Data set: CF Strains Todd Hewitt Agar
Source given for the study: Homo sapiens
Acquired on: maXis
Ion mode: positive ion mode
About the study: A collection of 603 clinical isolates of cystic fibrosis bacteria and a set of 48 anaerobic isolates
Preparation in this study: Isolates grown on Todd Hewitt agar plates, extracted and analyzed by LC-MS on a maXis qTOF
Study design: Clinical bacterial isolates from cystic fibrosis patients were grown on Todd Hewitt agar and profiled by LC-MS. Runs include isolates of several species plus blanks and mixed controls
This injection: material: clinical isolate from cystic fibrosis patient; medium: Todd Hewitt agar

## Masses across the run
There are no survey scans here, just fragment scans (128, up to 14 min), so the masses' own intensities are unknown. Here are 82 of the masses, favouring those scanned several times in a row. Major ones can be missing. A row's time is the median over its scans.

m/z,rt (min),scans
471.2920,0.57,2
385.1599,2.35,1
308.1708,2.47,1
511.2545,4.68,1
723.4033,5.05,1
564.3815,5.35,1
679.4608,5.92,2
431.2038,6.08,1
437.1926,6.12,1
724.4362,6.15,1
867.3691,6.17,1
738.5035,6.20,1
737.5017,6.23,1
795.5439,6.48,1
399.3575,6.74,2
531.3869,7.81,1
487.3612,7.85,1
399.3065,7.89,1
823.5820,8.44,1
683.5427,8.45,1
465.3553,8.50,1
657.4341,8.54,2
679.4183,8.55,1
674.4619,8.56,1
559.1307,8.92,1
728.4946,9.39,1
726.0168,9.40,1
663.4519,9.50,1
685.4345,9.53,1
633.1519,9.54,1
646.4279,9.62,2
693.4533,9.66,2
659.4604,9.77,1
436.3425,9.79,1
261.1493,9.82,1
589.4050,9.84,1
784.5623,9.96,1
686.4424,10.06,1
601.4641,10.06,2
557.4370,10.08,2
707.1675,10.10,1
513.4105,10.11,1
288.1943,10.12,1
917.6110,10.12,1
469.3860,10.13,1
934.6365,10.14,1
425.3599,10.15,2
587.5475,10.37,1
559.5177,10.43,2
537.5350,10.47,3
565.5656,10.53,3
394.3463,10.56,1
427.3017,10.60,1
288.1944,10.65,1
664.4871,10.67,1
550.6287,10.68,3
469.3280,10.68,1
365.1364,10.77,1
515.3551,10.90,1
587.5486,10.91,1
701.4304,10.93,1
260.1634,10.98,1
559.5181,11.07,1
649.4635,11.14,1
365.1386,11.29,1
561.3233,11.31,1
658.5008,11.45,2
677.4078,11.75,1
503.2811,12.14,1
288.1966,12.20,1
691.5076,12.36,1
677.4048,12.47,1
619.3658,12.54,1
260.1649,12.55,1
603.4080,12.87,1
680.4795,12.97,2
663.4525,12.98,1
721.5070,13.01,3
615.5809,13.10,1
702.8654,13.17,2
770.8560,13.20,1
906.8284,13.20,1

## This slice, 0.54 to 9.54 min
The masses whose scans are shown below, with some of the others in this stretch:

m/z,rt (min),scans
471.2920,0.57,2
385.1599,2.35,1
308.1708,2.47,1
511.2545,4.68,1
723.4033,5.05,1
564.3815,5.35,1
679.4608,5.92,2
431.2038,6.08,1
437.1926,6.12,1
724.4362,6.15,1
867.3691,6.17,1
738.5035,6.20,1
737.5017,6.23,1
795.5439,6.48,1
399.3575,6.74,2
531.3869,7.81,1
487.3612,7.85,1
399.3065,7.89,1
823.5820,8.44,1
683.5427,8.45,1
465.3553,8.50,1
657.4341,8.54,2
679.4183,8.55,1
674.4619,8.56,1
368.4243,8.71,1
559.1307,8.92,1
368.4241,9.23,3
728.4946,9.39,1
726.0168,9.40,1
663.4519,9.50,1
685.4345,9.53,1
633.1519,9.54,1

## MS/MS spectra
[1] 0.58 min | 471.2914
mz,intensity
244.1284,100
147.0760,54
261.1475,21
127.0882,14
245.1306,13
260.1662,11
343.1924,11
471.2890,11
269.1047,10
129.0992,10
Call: Likely formula C21H38N6O6 ([M+H]+, ion C21H39N6O6+). This scan alone may not settle the call. Estimated probability 0.83.
Peak formulas, by exact mass: m/z 147.0760 C5H11N2O3+; m/z 244.1284 C10H18N3O4+; m/z 261.1475 C16H21O3+; m/z 471.2890 C21H39N6O6+ precursor
Chance of each structure for C21H38N6O6 [M+H]+: CC(C)C(NC(=O)C(N)CCCCN)C(=O)N1CCCC1C(=O)NC(CCC(N)=O)C(=O)O (in silico) 14%; not listed 86%

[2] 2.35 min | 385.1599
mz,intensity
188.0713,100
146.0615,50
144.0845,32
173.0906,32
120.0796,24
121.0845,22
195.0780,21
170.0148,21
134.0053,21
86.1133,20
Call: Low-mass fragments fit 121.0845 C5H13O3+.

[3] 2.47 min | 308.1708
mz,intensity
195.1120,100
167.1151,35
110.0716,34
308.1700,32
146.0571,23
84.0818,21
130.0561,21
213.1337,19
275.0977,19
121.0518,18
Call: Low-mass fragments fit 84.0818 C5H10N+. Often a marker: 84.0818 (lysine or pipecolate immonium); isomers are possible.

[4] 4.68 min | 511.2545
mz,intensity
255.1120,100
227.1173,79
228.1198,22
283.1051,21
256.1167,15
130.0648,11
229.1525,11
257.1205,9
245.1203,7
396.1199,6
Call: Likely formula C27H34N4O6 ([M+H]+, ion C27H35N4O6+). This scan alone may not settle the call. Estimated probability 0.88.
Peak formulas, by exact mass: m/z 130.0648 C9H8N+; m/z 227.1173 C14H15N2O+; m/z 229.1525 C11H21N2O3+; m/z 255.1120 C15H15N2O2+; m/z 396.1199 C20H18N3O6+

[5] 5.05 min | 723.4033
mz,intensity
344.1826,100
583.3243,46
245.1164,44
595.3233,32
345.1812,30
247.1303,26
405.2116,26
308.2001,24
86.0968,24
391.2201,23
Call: Low-mass fragments fit 86.0968 C5H12N+. Often a marker: 86.0968 (leucine or isoleucine immonium); isomers are possible.

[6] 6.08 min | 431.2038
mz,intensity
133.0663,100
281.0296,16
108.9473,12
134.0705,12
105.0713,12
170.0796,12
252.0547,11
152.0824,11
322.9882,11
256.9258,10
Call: Ion formula probably C24H31O7+. This scan alone may not settle the call. Much of the strong signal is not assigned to this ion.

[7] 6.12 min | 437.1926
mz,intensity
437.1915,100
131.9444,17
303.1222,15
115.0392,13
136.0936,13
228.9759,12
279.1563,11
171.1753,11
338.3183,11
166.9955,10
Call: Ion formula probably C24H30NaO6+. This ion alone may not settle the call.

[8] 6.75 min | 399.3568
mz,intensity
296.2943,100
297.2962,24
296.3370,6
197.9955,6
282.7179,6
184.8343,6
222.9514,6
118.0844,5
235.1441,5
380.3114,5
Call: Likely formula C23H46N2O3 ([M+H]+, ion C23H47N2O3+). Estimated probability 0.83.
Peak formulas, by exact mass: m/z 296.2943 C19H38NO+
Chance of each structure for C23H46N2O3 [M+H]+: pendecamaine, CCCCCCCCCCCCCCCC(=O)NCCC[N+](C)(C)CC(=O)[O-] 50%; not listed 50%

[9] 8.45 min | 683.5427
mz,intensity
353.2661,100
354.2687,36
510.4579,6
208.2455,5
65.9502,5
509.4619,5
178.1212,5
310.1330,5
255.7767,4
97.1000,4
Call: Ion formula C38H76NaO8+; adduct and structure open. This scan alone may not settle the call. Estimated probability 0.92.
Peak formulas, by exact mass: m/z 97.1000 C7H13+

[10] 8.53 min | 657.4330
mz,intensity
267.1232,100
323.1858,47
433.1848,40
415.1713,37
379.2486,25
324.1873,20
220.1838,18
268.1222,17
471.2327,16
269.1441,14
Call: Likely formula C39H60O8 ([M+H]+, ion C39H61O8+). This scan alone may not settle the call. Estimated probability 0.70.
Peak formulas, by exact mass: m/z 267.1232 C14H19O5+; m/z 323.1858 C18H27O5+; m/z 379.2486 C22H35O5+; m/z 415.1713 C23H27O7+; m/z 433.1848 C23H29O8+; m/z 471.2327 C27H35O7+
Chance of each structure for C39H60O8 [M+H]+: CC(C)(C)c1cc(CCC(=O)OCC(CO)(CO)COC(=O)CCc2cc(C(C)(C)C)c(O)c(C(C)(C)C)c2)cc(C(C)(C)C)c1O 24%; CC(C)(C)c1cc(CCC(=O)OCC(C)(COC(=O)CCc2cc(C(C)(C)C)c(O)c(C(C)(C)C)c2)C(O)O)cc(C(C)(C)C)c1O 12%; CC(C)(C)c1cc(CCC(=O)OCOCCCOCOC(=O)CCc2cc(C(C)(C)C)c(O)c(C(C)(C)C)c2)cc(C(C)(C)C)c1O 3%; not listed 61%

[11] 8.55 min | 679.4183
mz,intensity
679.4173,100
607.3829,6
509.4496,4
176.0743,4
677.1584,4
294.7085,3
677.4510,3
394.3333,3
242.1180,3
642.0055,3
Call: Elutes with scan 10, and the two masses fit one molecule, C39H60O8, as [M+H]+ there and [M+Na]+ here. So this ion is probably C39H60NaO8+.

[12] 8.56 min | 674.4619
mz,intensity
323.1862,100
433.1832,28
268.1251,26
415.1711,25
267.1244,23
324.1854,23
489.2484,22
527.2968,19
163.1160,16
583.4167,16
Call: Comes out with scan 10, and together they fit one molecule, C39H60O8, as [M+H]+ there and [M+NH4]+ here. So this ion is probably C39H64NO8+.
Peak formulas, by exact mass: m/z 323.1862 C18H27O5+; m/z 433.1832 C23H29O8+; m/z 489.2484 C27H37O8+; m/z 583.4167 C33H59O8+

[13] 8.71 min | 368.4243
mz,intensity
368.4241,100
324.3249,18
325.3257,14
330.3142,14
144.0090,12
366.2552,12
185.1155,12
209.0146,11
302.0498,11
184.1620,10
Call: Ion formula probably C25H54N+. This scan alone may not settle the call. Much of the strong signal is not assigned to this ion.

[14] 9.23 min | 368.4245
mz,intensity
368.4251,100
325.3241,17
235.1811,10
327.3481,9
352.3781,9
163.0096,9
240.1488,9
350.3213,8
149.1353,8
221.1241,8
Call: Ion formula probably C25H54N+. This scan alone may not settle the call.

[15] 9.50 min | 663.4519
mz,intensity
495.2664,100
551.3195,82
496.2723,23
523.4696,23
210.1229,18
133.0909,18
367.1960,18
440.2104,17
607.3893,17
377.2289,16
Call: [M+H]+ of C42H63O4P; best candidate, uncertain: Tris(2,4-di-tert-butylphenyl)phosphate, CC(C)(C)c1ccc(OP(=O)(Oc2ccc(C(C)(C)C)cc2C(C)(C)C)Oc2ccc(C(C)(C)C)cc2C(C)(C)C)c(C(C)(C)C)c1. Much of the strong signal is not assigned to this ion.

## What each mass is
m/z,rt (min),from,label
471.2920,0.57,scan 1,probably C21H38N6O6 [M+H]+
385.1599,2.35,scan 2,unknown
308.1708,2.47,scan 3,unknown
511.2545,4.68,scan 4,probably C27H34N4O6 [M+H]+
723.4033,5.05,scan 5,unknown
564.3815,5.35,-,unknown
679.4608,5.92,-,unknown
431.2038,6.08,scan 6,tentatively C24H31O7+ (the spectrum may be mixed)
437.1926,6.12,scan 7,tentatively C24H30NaO6+
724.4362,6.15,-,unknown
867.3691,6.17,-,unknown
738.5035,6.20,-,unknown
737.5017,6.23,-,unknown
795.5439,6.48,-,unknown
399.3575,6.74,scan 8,probably C23H46N2O3 [M+H]+
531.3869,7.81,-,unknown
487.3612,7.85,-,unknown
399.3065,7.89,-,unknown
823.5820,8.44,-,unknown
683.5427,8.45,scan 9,probably C38H76NaO8+
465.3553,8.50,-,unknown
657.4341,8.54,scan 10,probably C39H60O8 [M+H]+
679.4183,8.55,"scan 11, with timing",probably [M+Na]+ of the molecule that gives 657.4341 (C39H60O8)
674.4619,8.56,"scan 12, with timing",probably [M+NH4]+ of the molecule that gives 657.4341 (C39H60O8)
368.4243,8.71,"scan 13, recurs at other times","tentatively C25H54N+ (the spectrum may be mixed) (perhaps background, or a peak's tail)"
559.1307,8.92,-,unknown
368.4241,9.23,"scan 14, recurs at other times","tentatively C25H54N+ (perhaps background, or a peak's tail)"
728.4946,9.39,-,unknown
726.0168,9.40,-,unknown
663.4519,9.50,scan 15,"tentatively Tris(2,4-di-tert-butylphenyl)phosphate, C42H63O4P [M+H]+ (the spectrum may be mixed), usually a lab contaminant"
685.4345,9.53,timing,"probably [M+Na]+ of the molecule that gives 663.4519 (tentatively Tris(2,4-di-tert-butylphenyl)phosphate), usually a lab contaminant"
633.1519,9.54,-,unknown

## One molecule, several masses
- At 8.54 min, 3 masses probably come from one molecule, C39H60O8: 657.4341 [M+H]+, 679.4183 [M+Na]+ and 674.4619 [M+NH4]+.
- At 9.50 min, 2 masses probably come from one molecule, tentatively Tris(2,4-di-tert-butylphenyl)phosphate (C42H63O4P), usually a lab contaminant: 663.4519 [M+H]+ and 685.4345 [M+Na]+.